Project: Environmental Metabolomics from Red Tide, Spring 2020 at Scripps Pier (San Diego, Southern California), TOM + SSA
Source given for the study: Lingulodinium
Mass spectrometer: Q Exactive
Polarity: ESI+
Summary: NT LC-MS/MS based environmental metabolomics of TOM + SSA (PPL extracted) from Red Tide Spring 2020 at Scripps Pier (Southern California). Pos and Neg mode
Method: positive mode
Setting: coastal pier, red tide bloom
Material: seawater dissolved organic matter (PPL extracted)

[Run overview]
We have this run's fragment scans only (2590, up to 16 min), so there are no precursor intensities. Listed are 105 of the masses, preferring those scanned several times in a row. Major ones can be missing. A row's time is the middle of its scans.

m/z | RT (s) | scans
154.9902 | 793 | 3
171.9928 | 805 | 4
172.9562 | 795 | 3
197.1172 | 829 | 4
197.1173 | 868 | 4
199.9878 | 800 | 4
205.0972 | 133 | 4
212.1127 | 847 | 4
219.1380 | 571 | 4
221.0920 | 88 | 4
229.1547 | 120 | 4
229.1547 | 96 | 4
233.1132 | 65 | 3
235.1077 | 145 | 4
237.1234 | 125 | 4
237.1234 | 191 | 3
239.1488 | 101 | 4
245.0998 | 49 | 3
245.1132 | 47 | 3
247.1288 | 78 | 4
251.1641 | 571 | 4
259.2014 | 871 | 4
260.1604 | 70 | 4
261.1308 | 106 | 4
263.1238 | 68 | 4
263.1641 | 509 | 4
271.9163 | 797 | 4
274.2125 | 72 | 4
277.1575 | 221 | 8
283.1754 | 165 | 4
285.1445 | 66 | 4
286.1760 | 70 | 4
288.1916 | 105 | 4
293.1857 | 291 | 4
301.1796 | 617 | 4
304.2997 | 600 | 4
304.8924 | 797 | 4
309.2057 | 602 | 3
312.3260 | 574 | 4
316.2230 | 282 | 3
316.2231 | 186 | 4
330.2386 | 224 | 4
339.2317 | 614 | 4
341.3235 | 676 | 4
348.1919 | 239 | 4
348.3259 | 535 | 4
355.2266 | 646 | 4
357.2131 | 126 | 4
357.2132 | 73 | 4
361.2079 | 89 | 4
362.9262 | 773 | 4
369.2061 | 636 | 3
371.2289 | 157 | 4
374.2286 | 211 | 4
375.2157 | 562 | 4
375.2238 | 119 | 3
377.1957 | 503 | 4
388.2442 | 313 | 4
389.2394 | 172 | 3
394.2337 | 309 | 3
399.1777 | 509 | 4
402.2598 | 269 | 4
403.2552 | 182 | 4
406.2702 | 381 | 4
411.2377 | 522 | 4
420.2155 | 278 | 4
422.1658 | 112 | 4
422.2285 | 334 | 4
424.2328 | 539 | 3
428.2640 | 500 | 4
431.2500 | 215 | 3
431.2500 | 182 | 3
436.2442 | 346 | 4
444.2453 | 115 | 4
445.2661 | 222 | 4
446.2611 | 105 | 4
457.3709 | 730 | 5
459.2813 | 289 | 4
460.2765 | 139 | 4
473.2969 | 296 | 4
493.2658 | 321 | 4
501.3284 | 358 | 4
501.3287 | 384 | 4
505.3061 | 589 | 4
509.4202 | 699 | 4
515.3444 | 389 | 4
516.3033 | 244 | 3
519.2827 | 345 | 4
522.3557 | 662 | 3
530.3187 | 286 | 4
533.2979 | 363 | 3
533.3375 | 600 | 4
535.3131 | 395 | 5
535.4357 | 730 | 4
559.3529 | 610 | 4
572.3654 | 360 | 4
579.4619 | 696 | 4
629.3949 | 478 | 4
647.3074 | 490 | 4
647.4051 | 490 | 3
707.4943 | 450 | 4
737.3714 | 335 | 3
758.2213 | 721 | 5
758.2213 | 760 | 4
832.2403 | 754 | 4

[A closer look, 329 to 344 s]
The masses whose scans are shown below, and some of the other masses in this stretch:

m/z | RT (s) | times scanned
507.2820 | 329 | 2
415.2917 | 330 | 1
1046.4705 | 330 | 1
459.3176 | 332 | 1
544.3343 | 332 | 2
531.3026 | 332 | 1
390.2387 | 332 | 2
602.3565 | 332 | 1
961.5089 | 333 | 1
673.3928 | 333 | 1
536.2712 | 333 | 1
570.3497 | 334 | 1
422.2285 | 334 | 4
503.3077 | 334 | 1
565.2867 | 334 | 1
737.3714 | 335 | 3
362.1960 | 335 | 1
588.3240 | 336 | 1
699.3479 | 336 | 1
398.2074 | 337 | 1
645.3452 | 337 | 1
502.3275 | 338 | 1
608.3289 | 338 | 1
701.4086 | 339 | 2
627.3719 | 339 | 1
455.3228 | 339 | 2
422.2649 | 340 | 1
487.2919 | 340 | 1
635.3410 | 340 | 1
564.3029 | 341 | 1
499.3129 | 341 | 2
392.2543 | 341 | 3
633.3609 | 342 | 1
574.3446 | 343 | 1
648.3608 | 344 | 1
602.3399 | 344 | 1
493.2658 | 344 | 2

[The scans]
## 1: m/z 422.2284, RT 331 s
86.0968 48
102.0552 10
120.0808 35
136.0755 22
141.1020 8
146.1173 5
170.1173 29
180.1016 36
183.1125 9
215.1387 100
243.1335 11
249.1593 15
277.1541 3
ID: C21H32N3O6+; most likely C21H31N3O6 as [M+H]+. No structure assigned. Estimated probability 0.97. Class: Polypeptides.
Annotated peaks: 86.0968 C5H12N+; 102.0552 C4H8NO2+; 136.0755 C8H10NO+; 141.1020 C7H13N2O+; 146.1173 C7H16NO2+; 170.1173 C9H16NO2+; 180.1016 C10H14NO2+; 183.1125 C9H15N2O2+; 215.1387 C10H19N2O3+; 243.1335 C11H19N2O4+; 249.1593 C14H21N2O2+

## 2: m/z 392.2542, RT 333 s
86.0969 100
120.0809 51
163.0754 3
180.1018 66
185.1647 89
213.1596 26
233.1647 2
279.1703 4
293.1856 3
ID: C21H34N3O4+; most likely C21H33N3O4 as [M+H]+. No structure assigned. Estimated probability 1.00. Class: Polypeptides.
Annotated peaks: 86.0969 C5H12N+; 180.1018 C10H14NO2+; 185.1647 C10H21N2O+; 213.1596 C11H21N2O2+

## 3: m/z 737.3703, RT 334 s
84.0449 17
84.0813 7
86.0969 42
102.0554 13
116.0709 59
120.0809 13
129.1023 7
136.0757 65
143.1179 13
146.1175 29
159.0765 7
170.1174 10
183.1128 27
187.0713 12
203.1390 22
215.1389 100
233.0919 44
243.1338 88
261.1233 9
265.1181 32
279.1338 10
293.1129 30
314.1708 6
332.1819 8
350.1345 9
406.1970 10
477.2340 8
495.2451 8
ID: Tentative composition C34H53N6O12+. Estimated probability 0.56.
Annotated peaks: 84.0449 C4H6NO+; 84.0813 C5H10N+; 86.0969 C5H12N+; 102.0554 C4H8NO2+; 116.0709 C5H10NO2+; 136.0757 C8H10NO+; 143.1179 C7H15N2O+; 146.1175 C7H16NO2+; 159.0765 C6H11N2O3+; 170.1174 C9H16NO2+; 183.1128 C9H15N2O2+; 187.0713 C7H11N2O4+; 203.1390 C9H19N2O3+; 215.1389 C10H19N2O3+; 233.0919 C12H13N2O3+; 243.1338 C11H19N2O4+; 261.1233 C14H17N2O3+; 265.1181 C13H17N2O4+; 279.1338 C14H19N2O4+; 293.1129 C14H17N2O5+; 314.1708 C14H24N3O5+; 332.1819 C14H26N3O6+; 350.1345 C16H20N3O6+; 406.1970 C20H28N3O6+

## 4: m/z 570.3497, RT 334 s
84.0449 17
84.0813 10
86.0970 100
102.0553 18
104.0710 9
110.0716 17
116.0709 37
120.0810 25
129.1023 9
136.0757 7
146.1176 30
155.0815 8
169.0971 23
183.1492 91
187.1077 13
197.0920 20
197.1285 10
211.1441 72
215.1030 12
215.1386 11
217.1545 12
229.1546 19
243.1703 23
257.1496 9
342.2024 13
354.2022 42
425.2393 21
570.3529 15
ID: Tentative composition C27H48N5O8+. Estimated probability 0.57.
Annotated peaks: 84.0449 C4H6NO+; 84.0813 C5H10N+; 86.0970 C5H12N+; 102.0553 C4H8NO2+; 104.0710 C4H10NO2+; 110.0716 C5H8N3+; 116.0709 C5H10NO2+; 136.0757 C8H10NO+; 146.1176 C7H16NO2+; 155.0815 C7H11N2O2+; 169.0971 C8H13N2O2+; 183.1492 C10H19N2O+; 187.1077 C8H15N2O3+; 197.0920 C9H13N2O3+; 197.1285 C10H17N2O2+; 211.1441 C11H19N2O2+; 215.1030 C9H15N2O4+; 215.1386 C10H19N2O3+; 217.1545 C10H21N2O3+; 229.1546 C11H21N2O3+; 243.1703 C12H23N2O3+; 257.1496 C12H21N2O4+; 342.2024 C16H28N3O5+; 354.2022 C17H28N3O5+; 425.2393 C20H33N4O6+; 570.3529 C27H48N5O8+ (precursor)
Possible structures for C27H47N5O8 [M+H]+ (probability): 0.10 CC(C)CC(NC(=O)C(CC(C)C)NC(=O)C1CCCN1C(=O)C(N)C(C)C)C(=O)NC(CCC(=O)O)C(=O)O; 0.90 none of these

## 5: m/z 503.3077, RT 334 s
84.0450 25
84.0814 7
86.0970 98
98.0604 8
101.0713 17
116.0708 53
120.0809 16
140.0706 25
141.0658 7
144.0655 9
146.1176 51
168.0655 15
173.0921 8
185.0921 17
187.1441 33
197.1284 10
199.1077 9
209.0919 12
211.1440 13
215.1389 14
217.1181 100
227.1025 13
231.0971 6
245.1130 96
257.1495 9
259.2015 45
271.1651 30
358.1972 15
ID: C23H43N4O8+; most likely C23H42N4O8 as [M+H]+. No structure assigned. Estimated probability 0.97.
Annotated peaks: 84.0450 C4H6NO+; 84.0814 C5H10N+; 86.0970 C5H12N+; 98.0604 C5H8NO+; 101.0713 C4H9N2O+; 116.0708 C5H10NO2+; 140.0706 C7H10NO2+; 141.0658 C6H9N2O2+; 144.0655 C6H10NO3+; 146.1176 C7H16NO2+; 168.0655 C8H10NO3+; 173.0921 C7H13N2O3+; 185.0921 C8H13N2O3+; 187.1441 C9H19N2O2+; 197.1284 C10H17N2O2+; 199.1077 C9H15N2O3+; 209.0919 C10H13N2O3+; 211.1440 C11H19N2O2+; 215.1389 C10H19N2O3+; 217.1181 C9H17N2O4+; 227.1025 C10H15N2O4+; 231.0971 C9H15N2O5+; 245.1130 C10H17N2O5+; 257.1495 C12H21N2O4+; 259.2015 C13H27N2O3+; 271.1651 C13H23N2O4+; 358.1972 C16H28N3O6+

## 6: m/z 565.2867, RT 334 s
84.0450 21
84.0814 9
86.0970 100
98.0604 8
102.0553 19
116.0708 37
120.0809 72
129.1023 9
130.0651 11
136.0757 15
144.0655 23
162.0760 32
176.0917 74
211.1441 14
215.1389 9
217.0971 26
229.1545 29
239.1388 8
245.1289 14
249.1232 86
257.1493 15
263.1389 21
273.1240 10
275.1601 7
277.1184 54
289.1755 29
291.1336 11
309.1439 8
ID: C27H41N4O9+; most likely C27H40N4O9 as [M+H]+. No structure assigned. Estimated probability 0.79.
Annotated peaks: 84.0450 C4H6NO+; 84.0814 C5H10N+; 86.0970 C5H12N+; 98.0604 C5H8NO+; 102.0553 C4H8NO2+; 116.0708 C5H10NO2+; 130.0651 C9H8N+; 136.0757 C8H10NO+; 144.0655 C6H10NO3+; 162.0760 C6H12NO4+; 176.0917 C7H14NO4+; 211.1441 C11H19N2O2+; 215.1389 C10H19N2O3+; 217.0971 C12H13N2O2+; 229.1545 C11H21N2O3+; 239.1388 C12H19N2O3+; 245.1289 C14H17N2O2+; 249.1232 C13H17N2O3+; 257.1493 C12H21N2O4+; 263.1389 C14H19N2O3+; 273.1240 C15H17N2O3+; 275.1601 C12H23N2O5+; 277.1184 C14H17N2O4+; 289.1755 C13H25N2O5+; 291.1336 C15H19N2O4+; 309.1439 C15H21N2O5+

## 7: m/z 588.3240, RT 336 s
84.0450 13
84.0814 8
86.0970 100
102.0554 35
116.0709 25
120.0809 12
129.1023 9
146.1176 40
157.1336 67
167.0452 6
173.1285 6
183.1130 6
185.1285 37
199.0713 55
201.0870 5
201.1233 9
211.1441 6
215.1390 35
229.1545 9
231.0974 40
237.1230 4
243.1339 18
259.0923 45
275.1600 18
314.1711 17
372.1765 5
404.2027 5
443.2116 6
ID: Tentative composition C26H46N5O10+. Estimated probability 0.57.
Annotated peaks: 84.0450 C4H6NO+; 84.0814 C5H10N+; 86.0970 C5H12N+; 102.0554 C4H8NO2+; 116.0709 C5H10NO2+; 146.1176 C7H16NO2+; 157.1336 C8H17N2O+; 167.0452 C7H7N2O3+; 173.1285 C8H17N2O2+; 183.1130 C9H15N2O2+; 185.1285 C9H17N2O2+; 199.0713 C8H11N2O4+; 201.0870 C8H13N2O4+; 201.1233 C9H17N2O3+; 211.1441 C11H19N2O2+; 215.1390 C10H19N2O3+; 229.1545 C11H21N2O3+; 231.0974 C9H15N2O5+; 237.1230 C12H17N2O3+; 243.1339 C11H19N2O4+; 259.0923 C10H15N2O6+; 275.1600 C12H23N2O5+; 314.1711 C14H24N3O5+; 372.1765 C16H26N3O7+; 404.2027 C17H30N3O8+
Possible structures for C26H45N5O10 [M+H]+ (probability): 0.21 CCC(C)C(NC(=O)C(N)CCC(=O)O)C(=O)NC(CC(C)C)C(=O)NC(CC(=O)O)C(=O)NC(C(=O)O)C(C)C; 0.79 none of these

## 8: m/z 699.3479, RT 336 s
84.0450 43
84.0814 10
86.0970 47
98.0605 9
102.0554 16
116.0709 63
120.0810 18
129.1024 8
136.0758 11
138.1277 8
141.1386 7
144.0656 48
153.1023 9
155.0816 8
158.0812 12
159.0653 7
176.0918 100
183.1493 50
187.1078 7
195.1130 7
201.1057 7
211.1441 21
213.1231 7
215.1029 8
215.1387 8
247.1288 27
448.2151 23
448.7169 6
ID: Fragments with one fitting formula: 159.0653 C7H11O4+, 158.0812 C7H12NO3+, 155.0816 C7H11N2O2+, 153.1023 C8H13N2O+, 144.0656 C6H10NO3+, 141.1386 C8H17N2+, 138.1277 C9H16N+, 136.0758 C8H10NO+, 116.0709 C5H10NO2+, 102.0554 C4H8NO2+, 98.0605 C5H8NO+.

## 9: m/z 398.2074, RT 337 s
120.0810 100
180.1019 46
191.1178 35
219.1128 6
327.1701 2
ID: C22H28N3O4+; most likely C22H27N3O4 as [M+H]+. No structure assigned. Estimated probability 1.00. Class: Polypeptides.
Annotated peaks: 180.1019 C10H14NO2+; 191.1178 C11H15N2O+; 219.1128 C12H15N2O2+
Possible structures for C22H27N3O4 [M+H]+ (probability): 0.16 COC(=O)C(Cc1ccccc1)NC(=O)C(Cc1ccccc1)NC(=O)C(C)N (in silico); 0.05 COC(=O)C(Cc1ccccc1)NC(=O)C(C)NC(=O)C(N)Cc1ccccc1 (in silico); 0.79 none of these

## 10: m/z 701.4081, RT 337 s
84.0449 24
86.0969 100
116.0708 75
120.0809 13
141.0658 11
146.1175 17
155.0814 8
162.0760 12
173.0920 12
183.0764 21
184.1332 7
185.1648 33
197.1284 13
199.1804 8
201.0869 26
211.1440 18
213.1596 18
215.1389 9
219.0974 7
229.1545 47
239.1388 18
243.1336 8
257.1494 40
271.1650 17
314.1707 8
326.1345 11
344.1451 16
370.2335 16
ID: Tentative formulas, best first: C41H54FN4O5+, score 0.37; C32H57N6O11+, score 0.16. Fragments with one fitting formula: 173.0920 C7H13N2O3+, 162.0760 C6H12NO4+, 155.0814 C7H11N2O2+, 146.1175 C7H16NO2+, 141.0658 C6H9N2O2+, 116.0708 C5H10NO2+, 86.0969 C5H12N+. Often a marker: 86.0969 (leucine or isoleucine immonium); isomers are possible.

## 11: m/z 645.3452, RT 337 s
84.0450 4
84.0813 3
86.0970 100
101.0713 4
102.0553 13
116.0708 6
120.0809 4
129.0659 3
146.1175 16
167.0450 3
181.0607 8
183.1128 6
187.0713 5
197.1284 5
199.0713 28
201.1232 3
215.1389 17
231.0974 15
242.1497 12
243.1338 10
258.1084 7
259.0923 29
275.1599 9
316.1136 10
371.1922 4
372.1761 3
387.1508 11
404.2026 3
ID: Fragments with one fitting formula: 146.1175 C7H16NO2+, 116.0708 C5H10NO2+, 102.0553 C4H8NO2+, 86.0970 C5H12N+. Often a marker: 86.0970 (leucine or isoleucine immonium); isomers are possible.

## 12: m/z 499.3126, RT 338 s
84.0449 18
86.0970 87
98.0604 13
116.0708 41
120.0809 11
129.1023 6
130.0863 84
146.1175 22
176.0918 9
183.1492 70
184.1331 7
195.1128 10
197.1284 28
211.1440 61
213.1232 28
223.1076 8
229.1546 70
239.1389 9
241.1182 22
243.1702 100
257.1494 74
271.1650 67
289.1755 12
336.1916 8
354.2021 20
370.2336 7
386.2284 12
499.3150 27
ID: Tentative composition C24H43N4O7+. Estimated probability 0.65.
Annotated peaks: 84.0449 C4H6NO+; 86.0970 C5H12N+; 98.0604 C5H8NO+; 116.0708 C5H10NO2+; 130.0863 C6H12NO2+; 146.1175 C7H16NO2+; 176.0918 C7H14NO4+; 183.1492 C10H19N2O+; 184.1331 C10H18NO2+; 195.1128 C10H15N2O2+; 197.1284 C10H17N2O2+; 211.1440 C11H19N2O2+; 213.1232 C10H17N2O3+; 223.1076 C11H15N2O3+; 229.1546 C11H21N2O3+; 239.1389 C12H19N2O3+; 241.1182 C11H17N2O4+; 243.1702 C12H23N2O3+; 257.1494 C12H21N2O4+; 271.1650 C13H23N2O4+; 289.1755 C13H25N2O5+; 336.1916 C17H26N3O4+; 354.2021 C17H28N3O5+; 370.2336 C18H32N3O5+; 386.2284 C18H32N3O6+; 499.3150 C24H43N4O7+ (precursor)

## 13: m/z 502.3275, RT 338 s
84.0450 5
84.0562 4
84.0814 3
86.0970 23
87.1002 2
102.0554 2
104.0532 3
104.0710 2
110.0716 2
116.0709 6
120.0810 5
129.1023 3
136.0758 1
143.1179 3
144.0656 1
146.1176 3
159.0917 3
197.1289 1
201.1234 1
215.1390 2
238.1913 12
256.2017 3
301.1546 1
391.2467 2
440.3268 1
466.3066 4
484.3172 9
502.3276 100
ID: Neutral losses: H2O to 484.3172, 2 H2O to 466.3066. Fragments with one fitting formula: 159.0917 C10H11N2+, 146.1176 C7H16NO2+, 144.0656 C6H10NO3+, 143.1179 C7H15N2O+, 136.0758 C8H10NO+, 116.0709 C5H10NO2+, 110.0716 C5H8N3+, 104.0710 C4H10NO2+, 102.0554 C4H8NO2+.

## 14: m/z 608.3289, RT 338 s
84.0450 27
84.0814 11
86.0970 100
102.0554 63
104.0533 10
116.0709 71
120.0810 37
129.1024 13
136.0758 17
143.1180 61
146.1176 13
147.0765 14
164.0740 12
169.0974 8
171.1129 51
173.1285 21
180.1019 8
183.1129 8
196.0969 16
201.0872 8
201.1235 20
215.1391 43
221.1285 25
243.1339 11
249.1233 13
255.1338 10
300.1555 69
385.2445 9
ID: Tentative composition C29H46N5O9+. Estimated probability 0.57.
Annotated peaks: 84.0450 C4H6NO+; 84.0814 C5H10N+; 86.0970 C5H12N+; 102.0554 C4H8NO2+; 116.0709 C5H10NO2+; 136.0758 C8H10NO+; 143.1180 C7H15N2O+; 146.1176 C7H16NO2+; 147.0765 C5H11N2O3+; 169.0974 C8H13N2O2+; 171.1129 C8H15N2O2+; 173.1285 C8H17N2O2+; 180.1019 C10H14NO2+; 183.1129 C9H15N2O2+; 196.0969 C10H14NO3+; 201.0872 C8H13N2O4+; 201.1235 C9H17N2O3+; 215.1391 C10H19N2O3+; 221.1285 C12H17N2O2+; 243.1339 C11H19N2O4+; 249.1233 C13H17N2O3+; 255.1338 C12H19N2O4+; 300.1555 C13H22N3O5+

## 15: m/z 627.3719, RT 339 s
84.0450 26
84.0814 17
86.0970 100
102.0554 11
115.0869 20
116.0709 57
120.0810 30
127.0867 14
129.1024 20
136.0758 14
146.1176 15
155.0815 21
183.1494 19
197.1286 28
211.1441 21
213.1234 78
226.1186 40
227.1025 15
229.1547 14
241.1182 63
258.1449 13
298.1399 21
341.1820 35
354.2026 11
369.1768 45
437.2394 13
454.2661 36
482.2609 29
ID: Tentative composition C29H51N6O9+. Another ion of the same compound would help confirm this. Estimated probability 0.56.
Annotated peaks: 84.0450 C4H6NO+; 84.0814 C5H10N+; 86.0970 C5H12N+; 102.0554 C4H8NO2+; 115.0869 C5H11N2O+; 116.0709 C5H10NO2+; 127.0867 C6H11N2O+; 136.0758 C8H10NO+; 146.1176 C7H16NO2+; 155.0815 C7H11N2O2+; 183.1494 C10H19N2O+; 197.1286 C10H17N2O2+; 211.1441 C11H19N2O2+; 213.1234 C10H17N2O3+; 226.1186 C10H16N3O3+; 227.1025 C10H15N2O4+; 229.1547 C11H21N2O3+; 241.1182 C11H17N2O4+; 258.1449 C11H20N3O4+; 298.1399 C13H20N3O5+; 341.1820 C15H25N4O5+; 354.2026 C17H28N3O5+; 369.1768 C16H25N4O6+; 437.2394 C21H33N4O6+; 454.2661 C21H36N5O6+; 482.2609 C22H36N5O7+

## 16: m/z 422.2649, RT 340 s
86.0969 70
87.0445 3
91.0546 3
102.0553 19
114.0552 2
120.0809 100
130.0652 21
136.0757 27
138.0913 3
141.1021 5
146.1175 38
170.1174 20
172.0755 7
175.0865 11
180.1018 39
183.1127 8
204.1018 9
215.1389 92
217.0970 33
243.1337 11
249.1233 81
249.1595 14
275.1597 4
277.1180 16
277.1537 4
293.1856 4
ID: C22H36N3O5+; most likely C22H35N3O5 as [M+H]+. No structure assigned. Estimated probability 0.95.
Annotated peaks: 86.0969 C5H12N+; 102.0553 C4H8NO2+; 130.0652 C9H8N+; 136.0757 C8H10NO+; 141.1021 C7H13N2O+; 146.1175 C7H16NO2+; 170.1174 C9H16NO2+; 172.0755 C11H10NO+; 175.0865 C10H11N2O+; 180.1018 C10H14NO2+; 183.1127 C9H15N2O2+; 204.1018 C12H14NO2+; 215.1389 C10H19N2O3+; 217.0970 C12H13N2O2+; 243.1337 C11H19N2O4+; 249.1233 C13H17N2O3+; 249.1595 C14H21N2O2+; 277.1180 C14H17N2O4+

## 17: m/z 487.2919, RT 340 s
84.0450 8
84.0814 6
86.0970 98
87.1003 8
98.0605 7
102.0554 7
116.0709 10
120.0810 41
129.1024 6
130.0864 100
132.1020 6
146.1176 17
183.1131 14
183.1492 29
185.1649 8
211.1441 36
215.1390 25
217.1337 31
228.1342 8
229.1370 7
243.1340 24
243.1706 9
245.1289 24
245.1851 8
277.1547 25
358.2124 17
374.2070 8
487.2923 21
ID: Fragments with one fitting formula: 146.1176 C7H16NO2+, 132.1020 C6H14NO2+, 130.0864 C6H12NO2+, 116.0709 C5H10NO2+, 102.0554 C4H8NO2+, 98.0605 C5H8NO+.

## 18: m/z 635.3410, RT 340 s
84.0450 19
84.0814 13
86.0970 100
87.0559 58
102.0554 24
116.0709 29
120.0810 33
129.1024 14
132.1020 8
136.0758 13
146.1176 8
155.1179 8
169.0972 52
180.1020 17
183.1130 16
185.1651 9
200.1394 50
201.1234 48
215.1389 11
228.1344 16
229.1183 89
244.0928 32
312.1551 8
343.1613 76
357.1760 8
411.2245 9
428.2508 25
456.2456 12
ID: Tentative composition C30H47N6O9+. This scan alone may not settle the call. Estimated probability 0.73.
Annotated peaks: 84.0450 C4H6NO+; 84.0814 C5H10N+; 86.0970 C5H12N+; 87.0559 C3H7N2O+; 102.0554 C4H8NO2+; 116.0709 C5H10NO2+; 132.1020 C6H14NO2+; 136.0758 C8H10NO+; 146.1176 C7H16NO2+; 155.1179 C8H15N2O+; 169.0972 C8H13N2O2+; 180.1020 C10H14NO2+; 183.1130 C9H15N2O2+; 185.1651 C10H21N2O+; 200.1394 C9H18N3O2+; 201.1234 C9H17N2O3+; 215.1389 C10H19N2O3+; 228.1344 C10H18N3O3+; 229.1183 C10H17N2O4+; 244.0928 C9H14N3O5+; 312.1551 C14H22N3O5+; 343.1613 C14H23N4O6+; 411.2245 C19H31N4O6+; 428.2508 C19H34N5O6+; 456.2456 C20H34N5O7+

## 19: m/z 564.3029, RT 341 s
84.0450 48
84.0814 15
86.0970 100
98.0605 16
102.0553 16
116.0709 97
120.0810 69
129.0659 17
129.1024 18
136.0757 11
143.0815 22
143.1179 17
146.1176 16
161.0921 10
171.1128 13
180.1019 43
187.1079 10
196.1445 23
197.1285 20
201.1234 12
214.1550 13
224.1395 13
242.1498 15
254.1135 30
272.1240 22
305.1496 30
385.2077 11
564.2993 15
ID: Tentative composition C27H42N5O8+. Estimated probability 0.59.
Annotated peaks: 84.0450 C4H6NO+; 84.0814 C5H10N+; 86.0970 C5H12N+; 98.0605 C5H8NO+; 102.0553 C4H8NO2+; 116.0709 C5H10NO2+; 129.0659 C5H9N2O2+; 136.0757 C8H10NO+; 143.0815 C6H11N2O2+; 143.1179 C7H15N2O+; 146.1176 C7H16NO2+; 161.0921 C6H13N2O3+; 171.1128 C8H15N2O2+; 180.1019 C10H14NO2+; 187.1079 C8H15N2O3+; 196.1445 C10H18N3O+; 197.1285 C10H17N2O2+; 201.1234 C9H17N2O3+; 214.1550 C10H20N3O2+; 224.1395 C11H18N3O2+; 242.1498 C11H20N3O3+; 254.1135 C11H16N3O4+; 272.1240 C11H18N3O5+; 305.1496 C16H21N2O4+; 385.2077 C17H29N4O6+; 564.2993 C27H42N5O8+ (precursor)

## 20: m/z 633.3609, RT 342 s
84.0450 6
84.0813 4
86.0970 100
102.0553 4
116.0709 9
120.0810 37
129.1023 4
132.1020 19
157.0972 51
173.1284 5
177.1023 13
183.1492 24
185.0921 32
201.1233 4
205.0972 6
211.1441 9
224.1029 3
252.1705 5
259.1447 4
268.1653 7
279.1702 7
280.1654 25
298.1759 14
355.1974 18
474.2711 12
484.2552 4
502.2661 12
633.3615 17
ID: C31H49N6O8+; most likely C31H48N6O8 as [M+H]+. No structure assigned. Estimated probability 0.89. Class: Polypeptides. This scan alone may not settle the call.
Annotated peaks: 84.0450 C4H6NO+; 84.0813 C5H10N+; 86.0970 C5H12N+; 116.0709 C5H10NO2+; 132.1020 C6H14NO2+; 157.0972 C7H13N2O2+; 173.1284 C8H17N2O2+; 177.1023 C10H13N2O+; 183.1492 C10H19N2O+; 185.0921 C8H13N2O3+; 205.0972 C11H13N2O2+; 211.1441 C11H19N2O2+; 252.1705 C13H22N3O2+; 268.1653 C13H22N3O3+; 279.1702 C15H23N2O3+; 280.1654 C14H22N3O3+; 298.1759 C14H24N3O4+; 355.1974 C16H27N4O5+; 474.2711 C24H36N5O5+; 484.2552 C25H34N5O5+; 502.2661 C25H36N5O6+; 633.3615 C31H49N6O8+ (precursor)

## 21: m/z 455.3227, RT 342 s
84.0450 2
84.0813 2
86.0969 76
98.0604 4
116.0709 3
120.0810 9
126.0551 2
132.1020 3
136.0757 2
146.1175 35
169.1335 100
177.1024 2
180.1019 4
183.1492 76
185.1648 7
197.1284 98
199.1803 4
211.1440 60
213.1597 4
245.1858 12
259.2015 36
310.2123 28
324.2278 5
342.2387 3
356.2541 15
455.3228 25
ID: C23H43N4O5+; most likely C23H42N4O5 as [M+H]+. No structure assigned. Estimated probability 0.82.
Annotated peaks: 86.0969 C5H12N+; 146.1175 C7H16NO2+; 169.1335 C9H17N2O+; 183.1492 C10H19N2O+; 185.1648 C10H21N2O+; 197.1284 C10H17N2O2+; 211.1440 C11H19N2O2+; 213.1597 C11H21N2O2+; 245.1858 C12H25N2O3+; 259.2015 C13H27N2O3+; 310.2123 C16H28N3O3+; 324.2278 C17H30N3O3+; 356.2541 C18H34N3O4+ loss of C5H9NO; 455.3228 C23H43N4O5+ (precursor)

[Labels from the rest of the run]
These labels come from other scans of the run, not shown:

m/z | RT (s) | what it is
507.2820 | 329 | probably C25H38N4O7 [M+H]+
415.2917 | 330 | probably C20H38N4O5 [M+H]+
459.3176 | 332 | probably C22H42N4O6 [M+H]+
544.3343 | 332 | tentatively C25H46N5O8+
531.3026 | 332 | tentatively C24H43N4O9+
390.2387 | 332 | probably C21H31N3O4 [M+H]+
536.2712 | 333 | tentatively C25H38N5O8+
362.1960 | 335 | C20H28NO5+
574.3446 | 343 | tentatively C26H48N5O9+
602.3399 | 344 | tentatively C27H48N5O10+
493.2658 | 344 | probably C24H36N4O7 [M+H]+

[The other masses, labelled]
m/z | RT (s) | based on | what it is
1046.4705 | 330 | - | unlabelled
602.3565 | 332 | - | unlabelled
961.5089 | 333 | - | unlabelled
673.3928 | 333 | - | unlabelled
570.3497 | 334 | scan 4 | tentatively C27H48N5O8+
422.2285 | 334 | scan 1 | probably C21H31N3O6 [M+H]+
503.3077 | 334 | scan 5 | probably C23H42N4O8 [M+H]+
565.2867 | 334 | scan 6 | probably C27H40N4O9 [M+H]+
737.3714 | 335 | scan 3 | tentatively C34H53N6O12+
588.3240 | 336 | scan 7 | tentatively C26H46N5O10+
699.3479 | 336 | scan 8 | unlabelled
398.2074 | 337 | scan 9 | probably C22H27N3O4 [M+H]+
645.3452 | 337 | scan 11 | unlabelled
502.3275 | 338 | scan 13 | unlabelled
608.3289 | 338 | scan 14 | tentatively C29H46N5O9+
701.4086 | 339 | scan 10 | unlabelled
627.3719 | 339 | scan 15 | tentatively C29H51N6O9+
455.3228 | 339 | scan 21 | probably C23H42N4O5 [M+H]+
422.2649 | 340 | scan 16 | probably C22H35N3O5 [M+H]+
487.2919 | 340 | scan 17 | unlabelled
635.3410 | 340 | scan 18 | tentatively C30H47N6O9+
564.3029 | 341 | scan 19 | tentatively C27H42N5O8+
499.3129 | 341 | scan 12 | tentatively C24H43N4O7+
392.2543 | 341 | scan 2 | probably C21H33N3O4 [M+H]+
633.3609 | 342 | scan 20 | probably C31H48N6O8 [M+H]+
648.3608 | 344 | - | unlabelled